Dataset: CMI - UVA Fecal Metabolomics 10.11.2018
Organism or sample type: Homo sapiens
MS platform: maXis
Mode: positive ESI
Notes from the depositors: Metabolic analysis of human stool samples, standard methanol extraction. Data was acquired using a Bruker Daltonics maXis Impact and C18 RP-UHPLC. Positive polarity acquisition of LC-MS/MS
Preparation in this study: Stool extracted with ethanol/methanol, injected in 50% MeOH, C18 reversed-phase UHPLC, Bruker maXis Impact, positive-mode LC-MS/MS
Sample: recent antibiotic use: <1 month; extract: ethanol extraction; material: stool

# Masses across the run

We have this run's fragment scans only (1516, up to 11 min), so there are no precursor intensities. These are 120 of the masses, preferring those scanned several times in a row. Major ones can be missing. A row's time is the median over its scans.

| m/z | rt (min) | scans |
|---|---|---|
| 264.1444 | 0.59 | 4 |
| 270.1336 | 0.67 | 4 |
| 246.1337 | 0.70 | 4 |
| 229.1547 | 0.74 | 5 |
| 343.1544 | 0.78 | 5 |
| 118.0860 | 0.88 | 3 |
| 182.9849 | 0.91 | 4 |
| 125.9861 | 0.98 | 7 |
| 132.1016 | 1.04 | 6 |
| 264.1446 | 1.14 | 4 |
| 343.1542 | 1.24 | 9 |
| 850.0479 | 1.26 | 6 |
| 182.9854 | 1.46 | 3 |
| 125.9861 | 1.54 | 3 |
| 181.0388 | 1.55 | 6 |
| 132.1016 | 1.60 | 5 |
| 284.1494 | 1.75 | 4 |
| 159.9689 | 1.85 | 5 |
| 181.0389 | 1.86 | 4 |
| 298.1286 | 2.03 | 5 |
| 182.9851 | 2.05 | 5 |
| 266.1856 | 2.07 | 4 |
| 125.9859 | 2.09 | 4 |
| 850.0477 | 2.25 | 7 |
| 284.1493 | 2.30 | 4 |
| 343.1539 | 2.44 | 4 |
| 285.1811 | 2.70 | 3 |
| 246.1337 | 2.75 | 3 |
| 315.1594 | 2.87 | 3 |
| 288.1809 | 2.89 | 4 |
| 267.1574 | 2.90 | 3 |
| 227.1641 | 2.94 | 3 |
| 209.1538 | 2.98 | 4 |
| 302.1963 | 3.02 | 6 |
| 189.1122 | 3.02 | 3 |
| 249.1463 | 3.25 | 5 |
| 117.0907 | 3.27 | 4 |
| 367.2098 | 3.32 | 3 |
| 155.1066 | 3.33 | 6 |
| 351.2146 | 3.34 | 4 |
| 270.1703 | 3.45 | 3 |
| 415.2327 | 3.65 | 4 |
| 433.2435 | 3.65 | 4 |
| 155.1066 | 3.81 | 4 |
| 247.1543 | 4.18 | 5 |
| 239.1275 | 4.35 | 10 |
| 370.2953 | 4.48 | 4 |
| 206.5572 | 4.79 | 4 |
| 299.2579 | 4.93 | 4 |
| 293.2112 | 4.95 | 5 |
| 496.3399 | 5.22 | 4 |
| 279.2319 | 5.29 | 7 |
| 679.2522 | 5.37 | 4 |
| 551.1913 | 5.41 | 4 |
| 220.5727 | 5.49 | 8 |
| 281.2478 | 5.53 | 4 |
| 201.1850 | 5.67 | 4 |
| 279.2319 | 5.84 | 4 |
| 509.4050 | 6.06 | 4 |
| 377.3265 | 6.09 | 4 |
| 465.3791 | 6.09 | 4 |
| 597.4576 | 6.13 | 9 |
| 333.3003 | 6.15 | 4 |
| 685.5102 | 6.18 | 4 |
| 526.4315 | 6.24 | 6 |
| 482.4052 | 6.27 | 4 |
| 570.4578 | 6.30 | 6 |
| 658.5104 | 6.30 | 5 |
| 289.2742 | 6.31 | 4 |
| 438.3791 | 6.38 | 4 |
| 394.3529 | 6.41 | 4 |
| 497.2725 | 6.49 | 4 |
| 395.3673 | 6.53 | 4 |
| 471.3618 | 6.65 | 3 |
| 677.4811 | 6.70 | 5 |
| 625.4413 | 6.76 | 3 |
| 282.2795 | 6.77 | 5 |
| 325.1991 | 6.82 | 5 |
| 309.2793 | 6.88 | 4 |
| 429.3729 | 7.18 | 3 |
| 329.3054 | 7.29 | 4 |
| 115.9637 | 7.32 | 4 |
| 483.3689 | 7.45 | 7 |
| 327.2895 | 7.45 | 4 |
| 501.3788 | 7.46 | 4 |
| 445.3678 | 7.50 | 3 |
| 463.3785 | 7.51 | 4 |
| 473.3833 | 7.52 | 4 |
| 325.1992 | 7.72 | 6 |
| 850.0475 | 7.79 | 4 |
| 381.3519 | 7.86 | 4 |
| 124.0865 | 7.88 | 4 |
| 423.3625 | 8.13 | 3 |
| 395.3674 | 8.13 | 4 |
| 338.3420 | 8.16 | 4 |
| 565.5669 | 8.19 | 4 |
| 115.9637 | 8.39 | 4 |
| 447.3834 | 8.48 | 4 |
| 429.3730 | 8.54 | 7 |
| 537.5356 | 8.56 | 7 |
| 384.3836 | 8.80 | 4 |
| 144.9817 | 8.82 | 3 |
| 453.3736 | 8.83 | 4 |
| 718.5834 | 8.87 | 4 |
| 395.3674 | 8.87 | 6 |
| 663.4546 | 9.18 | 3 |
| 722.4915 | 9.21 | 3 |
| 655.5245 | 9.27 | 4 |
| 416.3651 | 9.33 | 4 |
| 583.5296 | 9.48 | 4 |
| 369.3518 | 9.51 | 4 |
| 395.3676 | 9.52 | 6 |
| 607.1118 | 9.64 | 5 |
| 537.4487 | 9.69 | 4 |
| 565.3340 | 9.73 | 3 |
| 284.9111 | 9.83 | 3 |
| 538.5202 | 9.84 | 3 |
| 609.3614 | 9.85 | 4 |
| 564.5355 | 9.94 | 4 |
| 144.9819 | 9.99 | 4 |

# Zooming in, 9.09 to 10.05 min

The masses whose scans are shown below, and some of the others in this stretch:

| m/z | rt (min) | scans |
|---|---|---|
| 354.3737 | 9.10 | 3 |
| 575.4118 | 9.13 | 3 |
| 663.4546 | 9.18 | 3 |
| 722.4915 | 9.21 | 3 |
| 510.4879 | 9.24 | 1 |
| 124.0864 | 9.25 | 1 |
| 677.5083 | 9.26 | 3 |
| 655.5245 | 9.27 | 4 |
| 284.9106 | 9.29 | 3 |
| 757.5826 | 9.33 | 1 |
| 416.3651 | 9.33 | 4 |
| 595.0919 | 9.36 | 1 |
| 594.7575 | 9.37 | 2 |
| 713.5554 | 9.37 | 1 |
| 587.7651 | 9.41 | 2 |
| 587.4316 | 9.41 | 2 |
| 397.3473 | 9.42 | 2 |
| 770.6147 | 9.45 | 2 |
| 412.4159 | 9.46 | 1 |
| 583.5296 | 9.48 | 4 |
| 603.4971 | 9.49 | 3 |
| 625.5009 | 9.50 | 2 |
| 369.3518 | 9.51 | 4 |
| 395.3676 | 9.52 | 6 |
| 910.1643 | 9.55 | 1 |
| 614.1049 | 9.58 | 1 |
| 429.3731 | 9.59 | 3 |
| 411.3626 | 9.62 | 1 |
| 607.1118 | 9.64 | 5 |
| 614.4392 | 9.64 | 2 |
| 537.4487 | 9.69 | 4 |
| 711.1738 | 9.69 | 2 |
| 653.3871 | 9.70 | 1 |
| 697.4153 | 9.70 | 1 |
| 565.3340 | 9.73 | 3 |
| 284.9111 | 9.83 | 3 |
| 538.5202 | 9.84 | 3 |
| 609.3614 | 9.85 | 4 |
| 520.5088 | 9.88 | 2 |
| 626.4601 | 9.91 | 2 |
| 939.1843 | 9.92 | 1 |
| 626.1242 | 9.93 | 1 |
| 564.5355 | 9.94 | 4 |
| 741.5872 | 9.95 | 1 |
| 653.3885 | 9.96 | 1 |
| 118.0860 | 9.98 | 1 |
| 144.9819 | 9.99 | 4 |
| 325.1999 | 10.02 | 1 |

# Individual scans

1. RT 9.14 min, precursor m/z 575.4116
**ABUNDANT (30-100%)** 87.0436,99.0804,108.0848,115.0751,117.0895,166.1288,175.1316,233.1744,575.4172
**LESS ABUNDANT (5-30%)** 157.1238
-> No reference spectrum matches. No formula scored well. Small ions: 115.0751 C6H11O2+, 99.0804 C6H11O+, 87.0436 C4H7O2+.

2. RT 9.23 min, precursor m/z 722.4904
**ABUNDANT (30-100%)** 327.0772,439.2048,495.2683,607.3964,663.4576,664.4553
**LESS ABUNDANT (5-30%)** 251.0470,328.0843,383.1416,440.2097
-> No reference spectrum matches. No formula scored well.

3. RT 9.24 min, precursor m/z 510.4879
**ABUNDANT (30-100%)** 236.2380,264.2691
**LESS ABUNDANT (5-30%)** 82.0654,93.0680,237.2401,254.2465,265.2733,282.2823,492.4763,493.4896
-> The ion is C32H64NO3+.

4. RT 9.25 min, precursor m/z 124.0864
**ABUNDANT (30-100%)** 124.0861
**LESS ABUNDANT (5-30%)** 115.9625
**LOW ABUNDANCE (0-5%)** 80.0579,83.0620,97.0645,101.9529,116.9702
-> The ion is C6H10N3+. This scan alone may not settle the call.

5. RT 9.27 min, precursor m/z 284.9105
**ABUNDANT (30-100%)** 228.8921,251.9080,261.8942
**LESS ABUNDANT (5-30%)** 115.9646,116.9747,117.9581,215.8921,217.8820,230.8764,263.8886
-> Reads as inorganic or metal-containing ion. Estimated probability 0.65.

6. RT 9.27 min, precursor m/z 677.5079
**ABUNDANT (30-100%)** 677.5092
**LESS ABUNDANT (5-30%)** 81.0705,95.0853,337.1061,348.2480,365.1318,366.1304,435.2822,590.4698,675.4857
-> Best ion formula, uncertain: C37H70N2NaO7+. This ion alone may not settle the call.

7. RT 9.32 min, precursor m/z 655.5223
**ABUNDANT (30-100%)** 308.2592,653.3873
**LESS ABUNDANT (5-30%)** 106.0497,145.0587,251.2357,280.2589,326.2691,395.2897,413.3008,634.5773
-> Best ion formula, uncertain: C37H71N2O7+. This scan alone may not settle the call.

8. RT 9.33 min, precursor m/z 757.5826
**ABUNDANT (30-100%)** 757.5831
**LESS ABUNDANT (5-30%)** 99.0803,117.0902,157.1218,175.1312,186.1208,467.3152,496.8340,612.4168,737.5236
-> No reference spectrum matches. No formula scored well. Small ions: 157.1218 C9H17O2+, 99.0803 C6H11O+.

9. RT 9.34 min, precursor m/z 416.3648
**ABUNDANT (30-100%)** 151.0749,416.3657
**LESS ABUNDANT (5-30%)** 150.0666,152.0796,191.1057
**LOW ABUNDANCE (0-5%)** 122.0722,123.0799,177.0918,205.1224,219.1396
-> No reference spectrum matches. Formula candidates: C24H51NO2P+ 0.11.

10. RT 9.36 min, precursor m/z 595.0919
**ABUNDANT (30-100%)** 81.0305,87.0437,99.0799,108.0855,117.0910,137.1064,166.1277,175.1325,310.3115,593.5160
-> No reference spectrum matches. No formula scored well. Small ions: 137.1064 C8H13N2+, 117.0910 C6H13O2+, 87.0437 C4H7O2+.

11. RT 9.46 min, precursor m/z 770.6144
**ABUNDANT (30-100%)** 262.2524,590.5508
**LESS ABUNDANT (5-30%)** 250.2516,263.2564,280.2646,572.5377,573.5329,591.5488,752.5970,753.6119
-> C44H84NO9+; most likely C44H83NO9 as [M+H]+. No structure assigned. Estimated probability 0.95.
Annotated peaks: 250.2516 C17H32N+; 262.2524 C18H32N+; 572.5377 C38H70NO2+; 590.5508 C38H72NO3+; 591.5488 C42H71O+; 753.6119 C44H83NO8+•

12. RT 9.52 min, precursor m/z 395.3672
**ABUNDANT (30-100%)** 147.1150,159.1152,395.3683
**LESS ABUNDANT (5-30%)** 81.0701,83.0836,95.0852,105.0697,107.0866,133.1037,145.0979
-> Best ion formula, uncertain: C29H47+. This scan alone may not settle the call.

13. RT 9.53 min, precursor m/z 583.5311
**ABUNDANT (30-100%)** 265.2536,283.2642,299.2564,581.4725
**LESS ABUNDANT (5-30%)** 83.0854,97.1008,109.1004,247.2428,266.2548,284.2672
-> The ion is C36H71O5+. This scan alone may not settle the call.

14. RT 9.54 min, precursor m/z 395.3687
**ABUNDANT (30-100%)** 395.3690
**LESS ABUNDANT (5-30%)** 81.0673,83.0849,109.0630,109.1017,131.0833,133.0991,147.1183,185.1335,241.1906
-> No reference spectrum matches. No formula scored well. Small ions: 109.1017 C8H13+, 83.0849 C6H11+.

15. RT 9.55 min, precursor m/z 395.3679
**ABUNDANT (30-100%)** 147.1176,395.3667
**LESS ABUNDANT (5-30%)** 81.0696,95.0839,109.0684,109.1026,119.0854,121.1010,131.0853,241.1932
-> Best ion formula, uncertain: C29H47+. This scan alone may not settle the call.

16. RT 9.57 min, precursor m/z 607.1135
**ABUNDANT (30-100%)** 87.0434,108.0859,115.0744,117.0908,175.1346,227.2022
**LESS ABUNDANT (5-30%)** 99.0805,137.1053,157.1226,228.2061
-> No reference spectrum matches. No formula scored well. Small ions: 157.1226 C9H17O2+, 117.0908 C6H13O2+, 99.0805 C6H11O+, 87.0434 C4H7O2+.

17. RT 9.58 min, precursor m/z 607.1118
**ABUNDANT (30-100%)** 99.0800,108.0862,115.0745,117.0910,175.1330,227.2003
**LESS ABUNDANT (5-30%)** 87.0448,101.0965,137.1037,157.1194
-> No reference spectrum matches. No formula scored well. Small ions: 117.0910 C6H13O2+, 101.0965 C6H13O+, 99.0800 C6H11O+.

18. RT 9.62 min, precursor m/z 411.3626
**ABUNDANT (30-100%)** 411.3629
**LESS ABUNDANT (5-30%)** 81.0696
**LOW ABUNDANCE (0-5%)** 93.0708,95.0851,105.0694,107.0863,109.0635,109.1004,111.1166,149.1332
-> The ion is C29H47O+. Estimated probability 0.92.
Annotated peaks: 81.0696 C6H9+; 95.0851 C7H11+; 105.0694 C8H9+; 107.0863 C8H11+; 109.1004 C8H13+; 111.1166 C8H15+; 411.3629 C29H47O+ precursor

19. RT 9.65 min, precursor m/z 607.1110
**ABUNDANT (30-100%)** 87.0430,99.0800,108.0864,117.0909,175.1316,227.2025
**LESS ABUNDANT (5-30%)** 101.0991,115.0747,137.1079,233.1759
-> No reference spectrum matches. No formula scored well. Small ions: 117.0909 C6H13O2+, 99.0800 C6H11O+.

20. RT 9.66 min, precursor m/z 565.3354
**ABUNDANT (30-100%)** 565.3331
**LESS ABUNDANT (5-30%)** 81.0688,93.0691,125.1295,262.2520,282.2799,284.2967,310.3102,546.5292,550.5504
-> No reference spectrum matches. No formula scored well. Small ions: 93.0691 C7H9+.

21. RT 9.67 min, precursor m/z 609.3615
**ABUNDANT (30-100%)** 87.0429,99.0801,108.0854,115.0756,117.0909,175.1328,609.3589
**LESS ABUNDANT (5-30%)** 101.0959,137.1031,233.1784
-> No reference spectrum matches. No formula scored well. Small ions: 117.0909 C6H13O2+, 115.0756 C6H11O2+, 101.0959 C6H13O+, 99.0801 C6H11O+.

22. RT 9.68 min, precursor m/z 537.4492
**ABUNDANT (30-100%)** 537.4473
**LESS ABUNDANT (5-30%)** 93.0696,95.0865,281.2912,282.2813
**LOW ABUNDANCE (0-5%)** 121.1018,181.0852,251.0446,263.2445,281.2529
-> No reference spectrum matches. No formula scored well. Small ions: 93.0696 C7H9+.

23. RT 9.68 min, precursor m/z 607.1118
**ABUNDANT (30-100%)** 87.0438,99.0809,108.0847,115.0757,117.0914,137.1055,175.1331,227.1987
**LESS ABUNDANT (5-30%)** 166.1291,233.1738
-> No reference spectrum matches. No formula scored well. Small ions: 117.0914 C6H13O2+, 115.0757 C6H11O2+, 99.0809 C6H11O+, 87.0438 C4H7O2+.

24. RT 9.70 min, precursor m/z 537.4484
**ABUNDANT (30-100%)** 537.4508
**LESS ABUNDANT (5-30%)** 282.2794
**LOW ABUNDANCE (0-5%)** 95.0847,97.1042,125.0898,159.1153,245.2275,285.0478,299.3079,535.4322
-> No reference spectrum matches. No formula scored well. Small ions: 95.0847 C7H11+.

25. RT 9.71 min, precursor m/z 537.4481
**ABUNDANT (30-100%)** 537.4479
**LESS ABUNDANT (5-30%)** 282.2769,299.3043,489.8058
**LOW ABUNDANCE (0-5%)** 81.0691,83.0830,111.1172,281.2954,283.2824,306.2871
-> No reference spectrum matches. No formula scored well. Small ions: 111.1172 C8H15+, 81.0691 C6H9+.

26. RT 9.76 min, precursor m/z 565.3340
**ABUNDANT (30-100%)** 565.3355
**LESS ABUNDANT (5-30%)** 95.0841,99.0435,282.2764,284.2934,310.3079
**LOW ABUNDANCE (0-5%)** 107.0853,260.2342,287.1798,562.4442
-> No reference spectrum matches. No formula scored well. Small ions: 107.0853 C8H11+.

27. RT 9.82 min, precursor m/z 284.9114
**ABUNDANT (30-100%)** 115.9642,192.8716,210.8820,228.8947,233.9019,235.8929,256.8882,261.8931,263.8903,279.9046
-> Reads as inorganic or metal-containing ion. Estimated probability 0.65.

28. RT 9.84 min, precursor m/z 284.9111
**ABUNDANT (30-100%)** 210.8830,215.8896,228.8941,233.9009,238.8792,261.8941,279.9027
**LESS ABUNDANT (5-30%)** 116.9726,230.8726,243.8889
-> Reads as inorganic or metal-containing ion. Estimated probability 0.65.

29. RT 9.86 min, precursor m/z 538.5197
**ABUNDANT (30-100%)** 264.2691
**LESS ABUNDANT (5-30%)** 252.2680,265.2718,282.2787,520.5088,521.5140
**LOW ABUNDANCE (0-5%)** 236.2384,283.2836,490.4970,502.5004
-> Cer 18:1;O2/16:0, C34H67NO3, [M+H]+; ceramide by its class-specific fragments.
Annotated peaks: 252.2680 C17H34N+; 264.2691 C18H34N+; 282.2787 C18H36NO+; 520.5088 C34H66NO2+ (loss of H2O)

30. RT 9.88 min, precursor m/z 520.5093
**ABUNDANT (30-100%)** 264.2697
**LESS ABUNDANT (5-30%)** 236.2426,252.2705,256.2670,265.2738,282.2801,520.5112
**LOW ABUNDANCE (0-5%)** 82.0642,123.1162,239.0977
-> Elutes with scan 29, and together they fit one molecule, C34H67NO3, as [M+H]+ there and [M+H-H2O]+ here. That would make the ion C34H66NO2+.

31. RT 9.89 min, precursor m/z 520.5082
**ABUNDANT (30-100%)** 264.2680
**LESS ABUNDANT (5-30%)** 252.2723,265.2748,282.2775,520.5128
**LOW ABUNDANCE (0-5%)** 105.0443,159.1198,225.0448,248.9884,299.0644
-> Comes out with scan 29, and the two masses fit one molecule, C34H67NO3, as [M+H]+ there and [M+H-H2O]+ here. The ion is then C34H66NO2+.
Annotated peaks: 264.2680 C18H34N+; 282.2775 C18H36NO+; 520.5128 C34H66NO2+ precursor

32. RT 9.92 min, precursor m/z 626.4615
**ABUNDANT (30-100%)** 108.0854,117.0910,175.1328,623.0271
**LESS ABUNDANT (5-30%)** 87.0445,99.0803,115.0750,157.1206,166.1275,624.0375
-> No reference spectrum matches. No formula scored well. Small ions: 117.0910 C6H13O2+, 115.0750 C6H11O2+, 99.0803 C6H11O+, 87.0445 C4H7O2+.

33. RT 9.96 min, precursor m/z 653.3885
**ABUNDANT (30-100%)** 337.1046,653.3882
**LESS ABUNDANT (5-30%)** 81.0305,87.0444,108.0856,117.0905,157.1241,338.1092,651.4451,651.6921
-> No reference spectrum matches. No formula scored well. Small ions: 117.0905 C6H13O2+, 87.0444 C4H7O2+.

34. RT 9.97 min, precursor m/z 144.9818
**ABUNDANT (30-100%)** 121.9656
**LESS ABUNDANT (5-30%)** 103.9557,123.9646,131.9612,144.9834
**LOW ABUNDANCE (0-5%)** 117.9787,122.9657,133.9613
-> Reads as inorganic or metal-containing ion. Estimated probability 0.80.

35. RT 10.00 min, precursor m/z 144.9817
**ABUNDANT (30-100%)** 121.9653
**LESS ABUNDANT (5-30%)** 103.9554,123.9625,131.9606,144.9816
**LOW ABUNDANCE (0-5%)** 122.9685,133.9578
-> Reads as inorganic or metal-containing ion. Estimated probability 0.80.

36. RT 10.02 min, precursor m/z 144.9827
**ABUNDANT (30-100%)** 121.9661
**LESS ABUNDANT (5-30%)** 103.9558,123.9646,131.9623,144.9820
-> Reads as inorganic or metal-containing ion. Estimated probability 0.80.

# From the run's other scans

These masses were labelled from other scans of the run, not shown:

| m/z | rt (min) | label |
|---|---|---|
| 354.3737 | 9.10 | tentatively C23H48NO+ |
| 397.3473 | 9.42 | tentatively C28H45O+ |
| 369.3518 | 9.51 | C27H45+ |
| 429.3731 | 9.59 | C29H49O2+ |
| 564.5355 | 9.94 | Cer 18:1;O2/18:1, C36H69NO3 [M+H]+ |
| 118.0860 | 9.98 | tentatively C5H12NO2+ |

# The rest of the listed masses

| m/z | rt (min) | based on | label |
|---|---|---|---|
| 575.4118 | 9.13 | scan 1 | unknown |
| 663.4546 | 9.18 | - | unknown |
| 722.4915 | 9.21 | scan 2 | unknown |
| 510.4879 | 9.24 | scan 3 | probably C32H64NO3+ |
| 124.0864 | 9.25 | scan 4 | probably C6H10N3+ |
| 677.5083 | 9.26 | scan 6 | tentatively C37H70N2NaO7+ |
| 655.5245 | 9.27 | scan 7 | tentatively C37H71N2O7+ |
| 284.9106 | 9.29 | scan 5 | probably an inorganic or metal-containing ion |
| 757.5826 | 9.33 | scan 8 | unknown |
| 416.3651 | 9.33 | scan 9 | unknown |
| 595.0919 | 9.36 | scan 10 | unknown |
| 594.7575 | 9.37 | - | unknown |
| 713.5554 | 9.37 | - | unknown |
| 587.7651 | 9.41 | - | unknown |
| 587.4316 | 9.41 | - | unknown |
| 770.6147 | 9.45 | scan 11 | probably C44H83NO9 [M+H]+ |
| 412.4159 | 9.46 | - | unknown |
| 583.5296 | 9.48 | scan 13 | probably C36H71O5+ |
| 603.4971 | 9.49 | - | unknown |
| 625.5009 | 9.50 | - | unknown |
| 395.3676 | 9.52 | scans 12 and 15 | tentatively C29H47+ |
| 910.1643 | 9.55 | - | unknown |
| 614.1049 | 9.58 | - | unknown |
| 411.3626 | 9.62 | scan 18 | C29H47O+ |
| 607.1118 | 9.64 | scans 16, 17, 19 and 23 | unknown |
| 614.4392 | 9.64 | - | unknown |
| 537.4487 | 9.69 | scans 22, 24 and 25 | unknown |
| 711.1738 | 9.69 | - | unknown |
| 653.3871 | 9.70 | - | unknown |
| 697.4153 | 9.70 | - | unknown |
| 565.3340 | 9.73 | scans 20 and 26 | unknown |
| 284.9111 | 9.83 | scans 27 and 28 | probably an inorganic or metal-containing ion |
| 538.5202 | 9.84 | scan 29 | Cer 18:1;O2/16:0, C34H67NO3 [M+H]+ |
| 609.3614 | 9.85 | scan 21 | unknown |
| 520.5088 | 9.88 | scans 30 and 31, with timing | probably [M+H-H2O]+ of the molecule that gives 538.5202 (Cer 18:1;O2/16:0) |
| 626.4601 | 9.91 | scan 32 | unknown |
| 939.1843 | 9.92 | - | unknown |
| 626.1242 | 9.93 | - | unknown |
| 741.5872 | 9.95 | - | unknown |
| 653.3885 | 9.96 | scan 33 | unknown |
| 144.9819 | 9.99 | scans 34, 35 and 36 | probably an inorganic or metal-containing ion |
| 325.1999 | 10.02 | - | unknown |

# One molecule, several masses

- At 9.84 min, 2 masses probably come from one molecule, Cer 18:1;O2/16:0 (C34H67NO3): 538.5202 [M+H]+ and 520.5088 [M+H-H2O]+.